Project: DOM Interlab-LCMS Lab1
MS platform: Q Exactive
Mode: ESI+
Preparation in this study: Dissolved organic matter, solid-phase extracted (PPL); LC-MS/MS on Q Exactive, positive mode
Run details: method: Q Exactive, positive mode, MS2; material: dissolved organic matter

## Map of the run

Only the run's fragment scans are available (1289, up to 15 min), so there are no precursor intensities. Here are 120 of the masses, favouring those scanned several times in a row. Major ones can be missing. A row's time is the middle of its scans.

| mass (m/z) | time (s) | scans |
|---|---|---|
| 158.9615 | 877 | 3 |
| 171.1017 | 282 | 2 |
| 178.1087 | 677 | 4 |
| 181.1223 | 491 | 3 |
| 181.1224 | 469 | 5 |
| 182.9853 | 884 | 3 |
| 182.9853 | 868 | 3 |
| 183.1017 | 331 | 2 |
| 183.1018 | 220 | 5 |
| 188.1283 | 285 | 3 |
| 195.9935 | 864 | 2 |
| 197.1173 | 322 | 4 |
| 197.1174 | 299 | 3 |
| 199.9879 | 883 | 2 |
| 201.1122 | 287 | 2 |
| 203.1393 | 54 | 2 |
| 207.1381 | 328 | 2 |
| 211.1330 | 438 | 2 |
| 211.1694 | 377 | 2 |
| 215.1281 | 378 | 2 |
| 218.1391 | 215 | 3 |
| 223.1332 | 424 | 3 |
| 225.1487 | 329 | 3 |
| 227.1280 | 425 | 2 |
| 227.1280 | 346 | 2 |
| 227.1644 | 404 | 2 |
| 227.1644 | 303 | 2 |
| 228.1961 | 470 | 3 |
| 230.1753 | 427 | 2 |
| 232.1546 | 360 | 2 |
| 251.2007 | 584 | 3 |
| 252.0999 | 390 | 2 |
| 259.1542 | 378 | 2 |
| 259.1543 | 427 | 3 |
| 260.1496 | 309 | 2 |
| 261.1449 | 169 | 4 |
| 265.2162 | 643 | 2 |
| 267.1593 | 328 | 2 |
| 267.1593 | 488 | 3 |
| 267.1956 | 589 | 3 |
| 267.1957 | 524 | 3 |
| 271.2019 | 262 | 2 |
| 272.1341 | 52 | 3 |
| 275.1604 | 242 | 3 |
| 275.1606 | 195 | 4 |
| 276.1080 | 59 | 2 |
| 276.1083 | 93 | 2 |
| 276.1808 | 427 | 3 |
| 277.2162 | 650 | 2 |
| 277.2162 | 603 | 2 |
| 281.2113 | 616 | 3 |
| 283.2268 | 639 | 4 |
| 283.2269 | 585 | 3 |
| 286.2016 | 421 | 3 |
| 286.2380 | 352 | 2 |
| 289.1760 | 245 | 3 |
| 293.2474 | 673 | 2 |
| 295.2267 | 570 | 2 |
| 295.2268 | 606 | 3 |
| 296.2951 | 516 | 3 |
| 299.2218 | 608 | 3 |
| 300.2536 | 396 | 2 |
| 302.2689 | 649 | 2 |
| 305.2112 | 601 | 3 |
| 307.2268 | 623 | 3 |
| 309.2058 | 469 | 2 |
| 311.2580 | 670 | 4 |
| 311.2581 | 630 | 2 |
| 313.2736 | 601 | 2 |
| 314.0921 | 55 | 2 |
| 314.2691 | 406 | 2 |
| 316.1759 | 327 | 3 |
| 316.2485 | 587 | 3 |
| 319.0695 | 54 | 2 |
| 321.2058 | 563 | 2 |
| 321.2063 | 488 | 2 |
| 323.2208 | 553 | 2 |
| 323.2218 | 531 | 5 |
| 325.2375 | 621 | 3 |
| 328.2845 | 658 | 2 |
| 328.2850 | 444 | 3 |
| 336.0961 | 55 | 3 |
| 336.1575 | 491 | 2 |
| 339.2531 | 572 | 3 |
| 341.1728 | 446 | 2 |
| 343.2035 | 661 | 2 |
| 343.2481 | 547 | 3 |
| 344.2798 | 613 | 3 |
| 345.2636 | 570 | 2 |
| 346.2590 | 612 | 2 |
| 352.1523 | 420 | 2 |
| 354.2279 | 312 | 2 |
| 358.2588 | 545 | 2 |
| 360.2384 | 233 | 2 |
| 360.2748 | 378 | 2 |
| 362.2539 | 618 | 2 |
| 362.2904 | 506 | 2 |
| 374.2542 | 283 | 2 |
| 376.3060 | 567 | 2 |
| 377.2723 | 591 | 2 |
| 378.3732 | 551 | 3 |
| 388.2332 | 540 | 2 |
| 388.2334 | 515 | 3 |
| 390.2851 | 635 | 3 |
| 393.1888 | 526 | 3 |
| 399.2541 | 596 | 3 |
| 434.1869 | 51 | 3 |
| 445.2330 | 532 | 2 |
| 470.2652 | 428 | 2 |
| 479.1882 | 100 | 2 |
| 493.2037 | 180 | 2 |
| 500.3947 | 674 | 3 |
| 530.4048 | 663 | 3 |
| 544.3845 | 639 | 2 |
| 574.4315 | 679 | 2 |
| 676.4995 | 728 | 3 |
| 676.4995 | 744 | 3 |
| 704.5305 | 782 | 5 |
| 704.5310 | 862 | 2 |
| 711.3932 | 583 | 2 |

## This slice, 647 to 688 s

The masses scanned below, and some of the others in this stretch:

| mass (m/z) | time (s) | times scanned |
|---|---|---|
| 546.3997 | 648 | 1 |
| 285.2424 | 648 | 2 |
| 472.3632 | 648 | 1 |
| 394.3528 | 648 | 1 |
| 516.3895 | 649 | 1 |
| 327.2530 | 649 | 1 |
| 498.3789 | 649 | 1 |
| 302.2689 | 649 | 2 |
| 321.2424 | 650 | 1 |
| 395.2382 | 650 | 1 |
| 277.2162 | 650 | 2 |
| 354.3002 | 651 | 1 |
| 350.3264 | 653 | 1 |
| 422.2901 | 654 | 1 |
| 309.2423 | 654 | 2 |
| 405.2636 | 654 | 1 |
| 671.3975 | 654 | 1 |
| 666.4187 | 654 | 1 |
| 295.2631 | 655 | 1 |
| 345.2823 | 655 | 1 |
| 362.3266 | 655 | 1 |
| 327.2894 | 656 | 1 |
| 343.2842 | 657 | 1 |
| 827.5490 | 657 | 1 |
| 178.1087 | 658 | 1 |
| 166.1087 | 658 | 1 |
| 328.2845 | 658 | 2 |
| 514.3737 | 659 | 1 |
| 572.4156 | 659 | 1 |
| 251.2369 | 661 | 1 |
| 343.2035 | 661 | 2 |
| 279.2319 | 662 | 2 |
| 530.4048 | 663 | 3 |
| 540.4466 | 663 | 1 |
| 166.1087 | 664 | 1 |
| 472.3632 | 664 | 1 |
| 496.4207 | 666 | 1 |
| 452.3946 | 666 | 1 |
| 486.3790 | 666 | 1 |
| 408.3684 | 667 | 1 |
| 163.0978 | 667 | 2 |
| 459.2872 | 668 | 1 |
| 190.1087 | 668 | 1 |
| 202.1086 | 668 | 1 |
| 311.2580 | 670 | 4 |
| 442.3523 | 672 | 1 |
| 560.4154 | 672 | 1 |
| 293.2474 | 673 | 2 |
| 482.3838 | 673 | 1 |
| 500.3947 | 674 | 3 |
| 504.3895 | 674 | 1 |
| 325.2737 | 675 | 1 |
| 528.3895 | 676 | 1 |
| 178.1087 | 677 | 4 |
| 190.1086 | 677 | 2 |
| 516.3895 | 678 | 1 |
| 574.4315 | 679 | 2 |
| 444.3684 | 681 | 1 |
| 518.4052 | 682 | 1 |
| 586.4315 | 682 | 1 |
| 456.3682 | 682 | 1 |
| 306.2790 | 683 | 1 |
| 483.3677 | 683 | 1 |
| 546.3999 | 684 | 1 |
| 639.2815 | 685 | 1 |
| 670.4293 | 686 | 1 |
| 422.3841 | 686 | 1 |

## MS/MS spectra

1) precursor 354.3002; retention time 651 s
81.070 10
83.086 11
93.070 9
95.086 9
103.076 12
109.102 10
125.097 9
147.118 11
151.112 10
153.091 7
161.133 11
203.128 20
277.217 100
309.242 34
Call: Tentatively the lipid FA 21:3;O (C21H36O3, [M+NH4]+).
Peak assignments:
  309.242 C19H33O3+ (loss of C2H7N)
  277.217 C18H29O2+
  161.133 C12H17+
  153.091 C9H13O2+
  151.112 C10H15O+
  147.118 C11H15+
  125.097 C8H13O+
  109.102 C8H13+
  103.076 C5H11O2+
  95.086 C7H11+
  93.070 C7H9+
  83.086 C6H11+
  81.070 C6H9+

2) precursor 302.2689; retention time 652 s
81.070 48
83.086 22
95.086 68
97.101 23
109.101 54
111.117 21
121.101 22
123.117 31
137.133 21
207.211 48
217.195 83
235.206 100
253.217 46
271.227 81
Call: Ion formula C17H36NO3+; adduct and structure open.
Peak assignments:
  271.227 C16H31O3+ (loss of CH5N)
  253.217 C16H29O2+
  235.206 C16H27O+
  217.195 C16H25+
  207.211 C15H27+
  137.133 C10H17+
  123.117 C9H15+
  111.117 C8H15+
  109.101 C8H13+
  97.101 C7H13+
  95.086 C7H11+
  83.086 C6H11+
  81.070 C6H9+

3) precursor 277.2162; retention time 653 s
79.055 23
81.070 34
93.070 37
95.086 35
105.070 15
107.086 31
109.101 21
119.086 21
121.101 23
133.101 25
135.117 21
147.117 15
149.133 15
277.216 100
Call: Ion formula C18H29O2+; adduct and structure open. May be an in-source fragment.
Peak assignments:
  277.216 precursor
  149.133 C11H17+
  147.117 C11H15+
  135.117 C10H15+
  133.101 C10H13+
  119.086 C9H11+
  109.101 C8H13+
  107.086 C8H11+
  105.070 C8H9+
  95.086 C7H11+
  93.070 C7H9+
  81.070 C6H9+
  79.055 C6H7+

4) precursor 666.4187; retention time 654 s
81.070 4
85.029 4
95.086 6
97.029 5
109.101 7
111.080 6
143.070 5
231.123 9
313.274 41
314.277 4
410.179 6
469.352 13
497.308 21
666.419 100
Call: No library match. No formula scored well. By mass alone: 143.070 C7H11O3+, 111.080 C7H11O+, 109.101 C8H13+, 97.029 C5H5O2+, 95.086 C7H11+, 85.029 C4H5O2+, 81.070 C6H9+.

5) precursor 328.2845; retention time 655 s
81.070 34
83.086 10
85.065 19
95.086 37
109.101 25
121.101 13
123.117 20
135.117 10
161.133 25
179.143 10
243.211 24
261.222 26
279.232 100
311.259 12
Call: Ion formula C19H38NO3+; adduct and structure open.
Peak assignments:
  311.259 C19H35O3+ (loss of NH3)
  279.232 C18H31O2+
  261.222 C18H29O+
  243.211 C18H27+
  179.143 C12H19O+
  161.133 C12H17+
  135.117 C10H15+
  123.117 C9H15+
  109.101 C8H13+
  95.086 C7H11+
  85.065 C5H9O+
  83.086 C6H11+
  81.070 C6H9+

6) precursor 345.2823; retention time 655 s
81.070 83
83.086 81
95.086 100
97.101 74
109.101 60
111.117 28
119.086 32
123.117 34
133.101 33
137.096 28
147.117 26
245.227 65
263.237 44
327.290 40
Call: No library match. Formula candidates: C20H41O2S+ 0.83. Top candidate: [M+H]+ of C20H40O2S. If C20H41O2S+: assigned product ions: 263.237 C18H31O+, 245.227 C18H29+, 147.117 C11H15+, 137.096 C9H13O+, 133.101 C10H13+, 123.117 C9H15+, 119.086 C9H11+, 111.117 C8H15+, 109.101 C8H13+, 97.101 C7H13+, 95.086 C7H11+, 83.086 C6H11+, 81.070 C6H9+.

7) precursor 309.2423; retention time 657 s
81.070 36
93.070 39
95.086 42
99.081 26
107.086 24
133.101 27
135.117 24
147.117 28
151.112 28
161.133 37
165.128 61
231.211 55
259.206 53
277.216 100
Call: Ion formula C19H33O3+; adduct and structure open.
Peak assignments:
  277.216 C18H29O2+ (loss of CH4O)
  259.206 C18H27O+
  231.211 C17H27+ (loss of C2H6O3)
  165.128 C11H17O+
  161.133 C12H17+
  151.112 C10H15O+
  147.117 C11H15+
  135.117 C10H15+
  133.101 C10H13+
  107.086 C8H11+
  99.081 C6H11O+
  95.086 C7H11+
  93.070 C7H9+
  81.070 C6H9+

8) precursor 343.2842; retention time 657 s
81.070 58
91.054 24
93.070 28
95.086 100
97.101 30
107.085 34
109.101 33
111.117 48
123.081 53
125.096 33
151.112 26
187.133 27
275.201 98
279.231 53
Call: Ion C20H39O4+, likely [M+H]+ of C20H38O4; structure open.
Peak assignments:
  279.231 C18H31O2+
  187.133 C10H19O3+
  151.112 C10H15O+
  125.096 C8H13O+
  123.081 C8H11O+
  111.117 C8H15+
  109.101 C8H13+
  107.085 C8H11+
  97.101 C7H13+
  95.086 C7H11+
  93.070 C7H9+
  91.054 C7H7+
  81.070 C6H9+

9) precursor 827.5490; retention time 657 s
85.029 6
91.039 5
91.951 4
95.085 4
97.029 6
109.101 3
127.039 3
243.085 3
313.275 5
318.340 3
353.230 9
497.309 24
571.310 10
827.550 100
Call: Ion formula probably C43H80NaO13+.
Peak assignments:
  827.550 precursor
  571.310 C27H48NaO11+
  497.309 C25H46NaO8+
  353.230 C18H34NaO5+
  313.275 C19H37O3+
  243.085 C9H16NaO6+
  127.039 C6H7O3+
  109.101 C8H13+
  97.029 C5H5O2+
  95.085 C7H11+
  91.039 C3H7O3+
  85.029 C4H5O2+

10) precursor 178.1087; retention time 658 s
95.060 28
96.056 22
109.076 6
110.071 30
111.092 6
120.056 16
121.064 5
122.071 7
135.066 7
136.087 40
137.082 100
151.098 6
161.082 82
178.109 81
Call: Ion formula C8H12N5+; adduct and structure open.
Peak assignments:
  178.109 precursor
  161.082 C8H9N4+ (loss of NH3)
  151.098 C7H11N4+ (loss of HCN)
  137.082 C6H9N4+ (loss of C2H3N)
  136.087 C7H10N3+ (loss of CH2N2)
  135.066 C6H7N4+ (loss of C2H5N)
  122.071 C6H8N3+ (loss of C2H4N2)
  120.056 C6H6N3+ (loss of C2H6N2)
  111.092 C6H11N2+ (loss of C2HN3)
  110.071 C5H8N3+ (loss of C3H4N2)
  109.076 C6H9N2+ (loss of C2H3N3)
  96.056 C4H6N3+ (loss of C4H6N2)
  95.060 C5H7N2+ (loss of C3H5N3)

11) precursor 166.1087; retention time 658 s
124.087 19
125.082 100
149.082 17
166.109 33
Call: Ion formula C7H12N5+; adduct and structure open.
Peak assignments:
  166.109 precursor
  149.082 C7H9N4+ (loss of NH3)
  125.082 C5H9N4+ (loss of C2H3N)
  124.087 C6H10N3+ (loss of CH2N2)

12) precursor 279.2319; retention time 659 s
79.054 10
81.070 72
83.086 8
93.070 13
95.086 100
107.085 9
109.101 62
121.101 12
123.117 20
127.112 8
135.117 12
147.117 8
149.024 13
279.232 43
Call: Ion formula C18H31O2+; adduct and structure open.
Peak assignments:
  279.232 precursor
  147.117 C11H15+
  135.117 C10H15+
  127.112 C8H15O+
  123.117 C9H15+
  109.101 C8H13+
  107.085 C8H11+
  95.086 C7H11+
  93.070 C7H9+
  83.086 C6H11+
  81.070 C6H9+
  79.054 C6H7+

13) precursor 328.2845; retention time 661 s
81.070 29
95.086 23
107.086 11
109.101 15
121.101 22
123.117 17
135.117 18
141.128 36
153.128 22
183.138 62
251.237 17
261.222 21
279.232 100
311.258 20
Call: Tentatively the lipid FA 18:2;O methyl ester (C19H34O3, [M+NH4]+).
Peak assignments:
  311.258 C19H35O3+ (loss of NH3)
  279.232 C18H31O2+
  261.222 C18H29O+
  251.237 C17H31O+ (loss of C2H7NO2)
  183.138 C11H19O2+
  153.128 C10H17O+
  141.128 C9H17O+
  135.117 C10H15+
  123.117 C9H15+
  109.101 C8H13+
  107.086 C8H11+
  95.086 C7H11+
  81.070 C6H9+

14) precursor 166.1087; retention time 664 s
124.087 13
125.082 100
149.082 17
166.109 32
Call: Ion formula C7H12N5+; adduct and structure open.
Peak assignments:
  166.109 precursor
  149.082 C7H9N4+ (loss of NH3)
  125.082 C5H9N4+ (loss of C2H3N)
  124.087 C6H10N3+ (loss of CH2N2)

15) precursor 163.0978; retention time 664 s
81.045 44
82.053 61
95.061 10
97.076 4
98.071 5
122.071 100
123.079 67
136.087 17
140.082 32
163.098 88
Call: Ion formula C8H11N4+; adduct and structure open.
Peak assignments:
  163.098 precursor
  136.087 C7H10N3+ (loss of HCN)
  123.079 C6H9N3+•
  122.071 C6H8N3+ (loss of C2H3N)
  98.071 C4H8N3+ (loss of C4H3N)
  97.076 C5H9N2+ (loss of C3H2N2)
  95.061 C5H7N2+ (loss of C3H4N2)
  81.045 C4H5N2+ (loss of C4H6N2)

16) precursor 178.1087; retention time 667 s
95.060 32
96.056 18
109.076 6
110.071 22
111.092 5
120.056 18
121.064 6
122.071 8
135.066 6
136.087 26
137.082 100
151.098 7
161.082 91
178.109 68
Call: Ion formula C8H12N5+; adduct and structure open.
Peak assignments:
  178.109 precursor
  161.082 C8H9N4+ (loss of NH3)
  151.098 C7H11N4+ (loss of HCN)
  137.082 C6H9N4+ (loss of C2H3N)
  136.087 C7H10N3+ (loss of CH2N2)
  135.066 C6H7N4+ (loss of C2H5N)
  122.071 C6H8N3+ (loss of C2H4N2)
  120.056 C6H6N3+ (loss of C2H6N2)
  111.092 C6H11N2+ (loss of C2HN3)
  110.071 C5H8N3+ (loss of C3H4N2)
  109.076 C6H9N2+ (loss of C2H3N3)
  96.056 C4H6N3+ (loss of C4H6N2)
  95.060 C5H7N2+ (loss of C3H5N3)

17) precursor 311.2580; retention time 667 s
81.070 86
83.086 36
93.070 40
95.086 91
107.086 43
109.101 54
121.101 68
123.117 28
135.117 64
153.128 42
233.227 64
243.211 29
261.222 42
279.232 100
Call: Ion formula C19H35O3+; adduct and structure open.
Peak assignments:
  279.232 C18H31O2+ (loss of CH4O)
  261.222 C18H29O+
  243.211 C18H27+
  233.227 C17H29+ (loss of C2H6O3)
  153.128 C10H17O+
  135.117 C10H15+
  123.117 C9H15+
  109.101 C8H13+
  107.086 C8H11+
  95.086 C7H11+
  93.070 C7H9+
  83.086 C6H11+
  81.070 C6H9+

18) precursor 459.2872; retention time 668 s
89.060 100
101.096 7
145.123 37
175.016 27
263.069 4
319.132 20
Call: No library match. Formula candidates: C24H44O6P+ 0.77; C26H44KO4+ 0.11; C29H40NaO3+ 0.10. Top candidate: [M+H]+ of C24H43O6P. If C24H44O6P+: assigned ions: 319.132 C14H24O6P+, 263.069 C10H16O6P+, 175.016 C6H8O4P+, 145.123 C8H17O2+, 101.096 C6H13O+.

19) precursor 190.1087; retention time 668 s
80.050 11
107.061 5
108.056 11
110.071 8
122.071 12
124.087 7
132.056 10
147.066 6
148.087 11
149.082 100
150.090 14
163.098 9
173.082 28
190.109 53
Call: Ion formula C9H12N5+; adduct and structure open.
Peak assignments:
  190.109 precursor
  173.082 C9H9N4+ (loss of NH3)
  163.098 C8H11N4+ (loss of HCN)
  150.090 C7H10N4+•
  149.082 C7H9N4+ (loss of C2H3N)
  148.087 C8H10N3+ (loss of CH2N2)
  147.066 C7H7N4+ (loss of C2H5N)
  132.056 C7H6N3+ (loss of C2H6N2)
  124.087 C6H10N3+ (loss of C3H2N2)
  122.071 C6H8N3+ (loss of C3H4N2)
  110.071 C5H8N3+ (loss of C4H4N2)
  108.056 C5H6N3+ (loss of C4H6N2)
  107.061 C6H7N2+ (loss of C3H5N3)
  80.050 C5H6N+

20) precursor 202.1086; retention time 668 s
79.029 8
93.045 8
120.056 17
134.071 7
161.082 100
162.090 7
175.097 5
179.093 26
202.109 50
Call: Ion formula C10H12N5+; adduct and structure open.
Peak assignments:
  202.109 precursor
  175.097 C9H11N4+ (loss of HCN)
  161.082 C8H9N4+ (loss of C2H3N)
  134.071 C7H8N3+ (loss of C3H4N2)
  120.056 C6H6N3+ (loss of C4H6N2)
  93.045 C5H5N2+
  79.029 C4H3N2+

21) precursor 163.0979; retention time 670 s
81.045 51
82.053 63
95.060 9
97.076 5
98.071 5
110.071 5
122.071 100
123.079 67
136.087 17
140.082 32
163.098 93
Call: Ion formula C8H11N4+; adduct and structure open.
Peak assignments:
  163.098 precursor
  136.087 C7H10N3+ (loss of HCN)
  123.079 C6H9N3+•
  122.071 C6H8N3+ (loss of C2H3N)
  110.071 C5H8N3+ (loss of C3H3N)
  98.071 C4H8N3+ (loss of C4H3N)
  97.076 C5H9N2+ (loss of C3H2N2)
  95.060 C5H7N2+ (loss of C3H4N2)
  81.045 C4H5N2+ (loss of C4H6N2)

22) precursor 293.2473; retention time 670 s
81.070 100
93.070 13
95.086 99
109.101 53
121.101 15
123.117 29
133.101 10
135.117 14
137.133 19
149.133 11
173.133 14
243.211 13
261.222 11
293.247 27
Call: Ion C19H33O2+, likely [M+H]+ of C19H32O2; structure open. Likely class: Fatty Acyls.
Peak assignments:
  293.247 precursor
  261.222 C18H29O+ (loss of CH4O)
  243.211 C18H27+
  149.133 C11H17+
  137.133 C10H17+
  135.117 C10H15+
  133.101 C10H13+
  123.117 C9H15+
  109.101 C8H13+
  95.086 C7H11+
  93.070 C7H9+
  81.070 C6H9+

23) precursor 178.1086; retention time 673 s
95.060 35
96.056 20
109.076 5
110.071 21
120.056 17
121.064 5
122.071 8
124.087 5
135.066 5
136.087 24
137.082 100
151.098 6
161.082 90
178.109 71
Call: Ion formula C8H12N5+; adduct and structure open.
Peak assignments:
  178.109 precursor
  161.082 C8H9N4+ (loss of NH3)
  151.098 C7H11N4+ (loss of HCN)
  137.082 C6H9N4+ (loss of C2H3N)
  136.087 C7H10N3+ (loss of CH2N2)
  135.066 C6H7N4+ (loss of C2H5N)
  124.087 C6H10N3+ (loss of C2H2N2)
  122.071 C6H8N3+ (loss of C2H4N2)
  120.056 C6H6N3+ (loss of C2H6N2)
  110.071 C5H8N3+ (loss of C3H4N2)
  109.076 C6H9N2+ (loss of C2H3N3)
  96.056 C4H6N3+ (loss of C4H6N2)
  95.060 C5H7N2+ (loss of C3H5N3)

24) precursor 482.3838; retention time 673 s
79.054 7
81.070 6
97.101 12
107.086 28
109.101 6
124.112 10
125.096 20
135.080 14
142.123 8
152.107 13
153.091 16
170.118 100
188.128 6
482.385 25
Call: Ion formula C28H52NO5+; adduct and structure open. Another ion of the same compound would help confirm this.
Peak assignments:
  482.385 precursor
  188.128 C9H18NO3+
  170.118 C9H16NO2+
  153.091 C9H13O2+
  152.107 C9H14NO+
  142.123 C8H16NO+
  135.080 C9H11O+
  125.096 C8H13O+
  124.112 C8H14N+
  109.101 C8H13+
  107.086 C8H11+
  97.101 C7H13+
  81.070 C6H9+
  79.054 C6H7+

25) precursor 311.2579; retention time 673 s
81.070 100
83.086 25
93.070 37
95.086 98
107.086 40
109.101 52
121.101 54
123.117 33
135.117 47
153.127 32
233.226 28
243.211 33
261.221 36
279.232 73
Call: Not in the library, but it fragments like FA 18:2;O offset by +14.0157 = +CH2. Ion C19H35O3+, neutral C19H34O3. Reads as one more CH2 (methylated form or homolog). Treat the relationship as a lead only.
Peak assignments:
  279.232 C18H31O2+ (loss of CH4O)
  261.221 C18H29O+
  243.211 C18H27+
  233.226 C17H29+ (loss of C2H6O3)
  153.127 C10H17O+
  135.117 C10H15+
  123.117 C9H15+
  109.101 C8H13+
  107.086 C8H11+
  95.086 C7H11+
  93.070 C7H9+
  83.086 C6H11+
  81.070 C6H9+

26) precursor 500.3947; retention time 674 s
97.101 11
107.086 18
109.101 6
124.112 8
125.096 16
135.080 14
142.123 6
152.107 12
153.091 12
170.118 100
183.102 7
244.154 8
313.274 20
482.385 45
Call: Ion C28H54NO6+, likely [M+H]+ of C28H53NO6; structure open.
Peak assignments:
  482.385 C28H52NO5+ (loss of H2O)
  313.274 C19H37O3+
  244.154 C12H22NO4+
  183.102 C10H15O3+
  170.118 C9H16NO2+
  153.091 C9H13O2+
  152.107 C9H14NO+
  142.123 C8H16NO+
  135.080 C9H11O+
  125.096 C8H13O+
  124.112 C8H14N+
  109.101 C8H13+
  107.086 C8H11+
  97.101 C7H13+

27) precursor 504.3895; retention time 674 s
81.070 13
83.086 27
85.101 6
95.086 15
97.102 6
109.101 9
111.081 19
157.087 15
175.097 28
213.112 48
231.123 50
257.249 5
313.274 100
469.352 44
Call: Ion C27H54NO7+, likely [M+NH4]+ of C27H50O7; structure open. Likely class: Glycerolipids.
Peak assignments:
  469.352 C27H49O6+ (loss of H2O + NH3)
  313.274 C19H37O3+
  257.249 C16H33O2+
  231.123 C11H19O5+
  213.112 C11H17O4+
  175.097 C8H15O4+
  157.087 C8H13O3+
  111.081 C7H11O+
  109.101 C8H13+
  97.102 C7H13+
  95.086 C7H11+
  85.101 C6H13+
  83.086 C6H11+
  81.070 C6H9+

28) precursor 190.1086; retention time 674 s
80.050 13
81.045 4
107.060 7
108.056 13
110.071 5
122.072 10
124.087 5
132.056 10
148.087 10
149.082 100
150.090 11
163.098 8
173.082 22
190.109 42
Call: Ion formula C9H12N5+; adduct and structure open.
Peak assignments:
  190.109 precursor
  173.082 C9H9N4+ (loss of NH3)
  163.098 C8H11N4+ (loss of HCN)
  150.090 C7H10N4+•
  149.082 C7H9N4+ (loss of C2H3N)
  148.087 C8H10N3+ (loss of CH2N2)
  132.056 C7H6N3+ (loss of C2H6N2)
  124.087 C6H10N3+ (loss of C3H2N2)
  122.072 C6H8N3+ (loss of C3H4N2)
  110.071 C5H8N3+ (loss of C4H4N2)
  108.056 C5H6N3+ (loss of C4H6N2)
  107.060 C6H7N2+ (loss of C3H5N3)
  81.045 C4H5N2+
  80.050 C5H6N+

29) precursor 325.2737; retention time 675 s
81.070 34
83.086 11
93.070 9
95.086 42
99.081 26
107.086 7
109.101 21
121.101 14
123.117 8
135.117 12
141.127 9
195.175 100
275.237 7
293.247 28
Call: Ion formula C20H37O3+; adduct and structure open.
Peak assignments:
  293.247 C19H33O2+ (loss of CH4O)
  275.237 C19H31O+
  195.175 C13H23O+
  141.127 C9H17O+
  135.117 C10H15+
  123.117 C9H15+
  109.101 C8H13+
  107.086 C8H11+
  99.081 C6H11O+
  95.086 C7H11+
  93.070 C7H9+
  83.086 C6H11+
  81.070 C6H9+

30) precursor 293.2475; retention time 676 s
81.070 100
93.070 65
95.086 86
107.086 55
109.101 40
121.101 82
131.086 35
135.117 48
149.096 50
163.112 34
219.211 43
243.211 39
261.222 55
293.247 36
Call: Ion formula C19H33O2+; adduct and structure open.
Peak assignments:
  293.247 precursor
  261.222 C18H29O+ (loss of CH4O)
  243.211 C18H27+
  219.211 C16H27+ (loss of C3H6O2)
  163.112 C11H15O+
  149.096 C10H13O+
  135.117 C10H15+
  131.086 C10H11+
  109.101 C8H13+
  107.086 C8H11+
  95.086 C7H11+
  93.070 C7H9+
  81.070 C6H9+

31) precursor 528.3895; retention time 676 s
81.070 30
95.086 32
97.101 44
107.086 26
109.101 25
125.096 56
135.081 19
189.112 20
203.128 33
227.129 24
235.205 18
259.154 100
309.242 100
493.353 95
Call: Ion C29H54NO7+, likely [M+NH4]+ of C29H50O7; structure open.
Peak assignments:
  493.353 C29H49O6+ (loss of H2O + NH3)
  309.242 C19H33O3+
  259.154 C13H23O5+
  227.129 C12H19O4+
  203.128 C10H19O4+
  189.112 C9H17O4+
  135.081 C9H11O+
  125.096 C8H13O+
  109.101 C8H13+
  107.086 C8H11+
  97.101 C7H13+
  95.086 C7H11+
  81.070 C6H9+
Possible structures for C29H50O7 [M+NH4]+ (probability):
  CCCC=CCC=CCCCCCCCC(=O)OC(CO)COC(=O)CCCCCCCC(=O)OC (in silico) 10%
  CCCC=CCC=CCCCCCCCC(=O)OCC(CO)OC(=O)CCCCCCCC(=O)OC (in silico) 3%
  something else 87%

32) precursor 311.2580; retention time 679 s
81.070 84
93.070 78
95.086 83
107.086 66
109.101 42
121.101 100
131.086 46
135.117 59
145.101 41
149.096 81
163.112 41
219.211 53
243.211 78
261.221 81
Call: Ion formula C19H35O3+; adduct and structure open. May be an in-source fragment.
Peak assignments:
  261.221 C18H29O+
  243.211 C18H27+
  219.211 C16H27+ (loss of C3H8O3)
  163.112 C11H15O+
  149.096 C10H13O+
  145.101 C11H13+
  135.117 C10H15+
  131.086 C10H11+
  109.101 C8H13+
  107.086 C8H11+
  95.086 C7H11+
  93.070 C7H9+
  81.070 C6H9+

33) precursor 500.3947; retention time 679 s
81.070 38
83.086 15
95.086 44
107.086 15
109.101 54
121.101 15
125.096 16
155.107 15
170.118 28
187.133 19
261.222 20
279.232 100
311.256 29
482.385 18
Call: Ion formula C28H54NO6+; adduct and structure open.
Peak assignments:
  482.385 C28H52NO5+ (loss of H2O)
  279.232 C18H31O2+
  261.222 C18H29O+
  187.133 C10H19O3+
  170.118 C9H16NO2+
  155.107 C9H15O2+
  125.096 C8H13O+
  109.101 C8H13+
  107.086 C8H11+
  95.086 C7H11+
  83.086 C6H11+
  81.070 C6H9+

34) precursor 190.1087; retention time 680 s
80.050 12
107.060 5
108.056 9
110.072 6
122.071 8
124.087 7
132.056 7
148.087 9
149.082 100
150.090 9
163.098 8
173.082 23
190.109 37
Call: Ion formula C9H12N5+; adduct and structure open.
Peak assignments:
  190.109 precursor
  173.082 C9H9N4+ (loss of NH3)
  163.098 C8H11N4+ (loss of HCN)
  149.082 C7H9N4+ (loss of C2H3N)
  148.087 C8H10N3+ (loss of CH2N2)
  132.056 C7H6N3+ (loss of C2H6N2)
  124.087 C6H10N3+ (loss of C3H2N2)
  122.071 C6H8N3+ (loss of C3H4N2)
  110.072 C5H8N3+ (loss of C4H4N2)
  108.056 C5H6N3+ (loss of C4H6N2)
  107.060 C6H7N2+ (loss of C3H5N3)
  80.050 C5H6N+

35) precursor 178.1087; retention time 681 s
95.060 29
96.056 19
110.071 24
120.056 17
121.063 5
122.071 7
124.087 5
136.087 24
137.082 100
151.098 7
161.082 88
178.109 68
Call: Ion formula C8H12N5+; adduct and structure open.
Peak assignments:
  178.109 precursor
  161.082 C8H9N4+ (loss of NH3)
  151.098 C7H11N4+ (loss of HCN)
  137.082 C6H9N4+ (loss of C2H3N)
  136.087 C7H10N3+ (loss of CH2N2)
  124.087 C6H10N3+ (loss of C2H2N2)
  122.071 C6H8N3+ (loss of C2H4N2)
  120.056 C6H6N3+ (loss of C2H6N2)
  110.071 C5H8N3+ (loss of C3H4N2)
  96.056 C4H6N3+ (loss of C4H6N2)
  95.060 C5H7N2+ (loss of C3H5N3)

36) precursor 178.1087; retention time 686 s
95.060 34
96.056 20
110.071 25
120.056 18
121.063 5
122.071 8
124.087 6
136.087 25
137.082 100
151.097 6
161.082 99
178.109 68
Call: Ion formula C8H12N5+; adduct and structure open.
Peak assignments:
  178.109 precursor
  161.082 C8H9N4+ (loss of NH3)
  151.097 C7H11N4+ (loss of HCN)
  137.082 C6H9N4+ (loss of C2H3N)
  136.087 C7H10N3+ (loss of CH2N2)
  124.087 C6H10N3+ (loss of C2H2N2)
  122.071 C6H8N3+ (loss of C2H4N2)
  120.056 C6H6N3+ (loss of C2H6N2)
  110.071 C5H8N3+ (loss of C3H4N2)
  96.056 C4H6N3+ (loss of C4H6N2)
  95.060 C5H7N2+ (loss of C3H5N3)

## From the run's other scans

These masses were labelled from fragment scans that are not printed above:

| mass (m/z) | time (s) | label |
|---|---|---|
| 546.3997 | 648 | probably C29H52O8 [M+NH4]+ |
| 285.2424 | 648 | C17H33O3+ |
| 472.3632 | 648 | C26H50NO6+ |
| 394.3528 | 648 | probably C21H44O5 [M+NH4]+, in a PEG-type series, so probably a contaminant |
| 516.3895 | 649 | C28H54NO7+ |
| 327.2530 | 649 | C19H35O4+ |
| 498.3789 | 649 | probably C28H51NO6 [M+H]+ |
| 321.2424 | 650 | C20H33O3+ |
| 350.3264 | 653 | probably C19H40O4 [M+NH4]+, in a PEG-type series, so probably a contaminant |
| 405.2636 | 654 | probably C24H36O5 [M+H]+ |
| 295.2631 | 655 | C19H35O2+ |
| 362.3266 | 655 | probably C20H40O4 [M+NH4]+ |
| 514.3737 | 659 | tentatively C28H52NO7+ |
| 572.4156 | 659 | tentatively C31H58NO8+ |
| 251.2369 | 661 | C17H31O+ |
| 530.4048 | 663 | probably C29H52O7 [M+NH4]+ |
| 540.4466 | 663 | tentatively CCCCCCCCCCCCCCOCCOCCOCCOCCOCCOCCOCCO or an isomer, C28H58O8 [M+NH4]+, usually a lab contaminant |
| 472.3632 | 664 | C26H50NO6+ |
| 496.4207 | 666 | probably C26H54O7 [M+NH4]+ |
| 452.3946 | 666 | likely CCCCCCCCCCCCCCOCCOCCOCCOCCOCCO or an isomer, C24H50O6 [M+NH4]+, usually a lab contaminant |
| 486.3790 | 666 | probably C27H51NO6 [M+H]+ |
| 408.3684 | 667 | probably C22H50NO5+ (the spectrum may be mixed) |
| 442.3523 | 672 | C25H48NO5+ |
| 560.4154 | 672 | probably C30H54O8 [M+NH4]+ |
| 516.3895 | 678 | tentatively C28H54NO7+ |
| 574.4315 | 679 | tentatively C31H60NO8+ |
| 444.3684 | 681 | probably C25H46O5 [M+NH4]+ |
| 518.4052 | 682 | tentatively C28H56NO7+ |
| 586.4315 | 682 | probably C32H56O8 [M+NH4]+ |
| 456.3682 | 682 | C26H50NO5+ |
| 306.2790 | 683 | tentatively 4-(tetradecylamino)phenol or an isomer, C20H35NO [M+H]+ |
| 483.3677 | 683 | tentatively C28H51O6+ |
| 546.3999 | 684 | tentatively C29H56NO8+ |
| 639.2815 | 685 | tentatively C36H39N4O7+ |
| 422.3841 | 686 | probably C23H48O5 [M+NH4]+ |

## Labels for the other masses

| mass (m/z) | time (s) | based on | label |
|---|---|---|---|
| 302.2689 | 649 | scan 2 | C17H36NO3+ |
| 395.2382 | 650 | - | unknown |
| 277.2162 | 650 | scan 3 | C18H29O2+ |
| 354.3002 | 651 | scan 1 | tentatively FA 21:3;O, C21H36O3 [M+NH4]+ |
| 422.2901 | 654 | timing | probably [M+NH4]+ of the molecule that gives 405.2636 (C24H36O5) |
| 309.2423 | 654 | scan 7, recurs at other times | C19H33O3+ (perhaps background, or a peak's tail) |
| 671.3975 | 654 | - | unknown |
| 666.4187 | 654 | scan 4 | unknown |
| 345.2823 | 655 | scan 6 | unknown |
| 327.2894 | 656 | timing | probably [M+H-H2O]+ of the molecule that gives 362.3266 (C20H40O4) |
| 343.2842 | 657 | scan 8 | probably C20H38O4 [M+H]+ |
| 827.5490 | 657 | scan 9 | tentatively C43H80NaO13+ |
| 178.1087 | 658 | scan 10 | C8H12N5+ |
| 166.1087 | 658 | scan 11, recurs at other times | C7H12N5+ (perhaps background, or a peak's tail) |
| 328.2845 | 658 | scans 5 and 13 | tentatively FA 18:2;O methyl ester, C19H34O3 [M+NH4]+ |
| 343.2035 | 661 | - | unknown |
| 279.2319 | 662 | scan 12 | C18H31O2+ |
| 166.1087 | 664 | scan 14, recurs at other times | C7H12N5+ (perhaps background, or a peak's tail) |
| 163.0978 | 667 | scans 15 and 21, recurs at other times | C8H11N4+ (perhaps background, or a peak's tail) |
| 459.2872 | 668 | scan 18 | unknown |
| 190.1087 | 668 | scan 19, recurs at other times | C9H12N5+ (perhaps background, or a peak's tail) |
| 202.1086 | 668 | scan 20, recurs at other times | C10H12N5+ (perhaps background, or a peak's tail) |
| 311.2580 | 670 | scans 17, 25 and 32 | C19H35O3+ |
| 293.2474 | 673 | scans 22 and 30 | probably C19H32O2 [M+H]+ |
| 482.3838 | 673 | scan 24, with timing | probably [M+H-H2O]+ of the molecule that gives 500.3947 (C28H53NO6) |
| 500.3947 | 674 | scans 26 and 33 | probably C28H53NO6 [M+H]+ |
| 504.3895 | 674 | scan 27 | probably C27H50O7 [M+NH4]+ |
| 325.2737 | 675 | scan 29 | C20H37O3+ |
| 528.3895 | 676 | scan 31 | probably C29H50O7 [M+NH4]+ |
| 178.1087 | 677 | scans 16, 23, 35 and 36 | C8H12N5+ |
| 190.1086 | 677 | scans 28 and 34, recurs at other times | C9H12N5+ (perhaps background, or a peak's tail) |
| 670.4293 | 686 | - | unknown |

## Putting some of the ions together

- At 654 s, 2 masses probably come from one molecule, C24H36O5: 405.2636 [M+H]+ and 422.2901 [M+NH4]+.
- At 655 s, 2 masses probably come from one molecule, C20H40O4: 362.3266 [M+NH4]+ and 327.2894 [M+H-H2O]+.
- At 674 s, 2 masses probably come from one molecule, C28H53NO6: 500.3947 [M+H]+ and 482.3838 [M+H-H2O]+.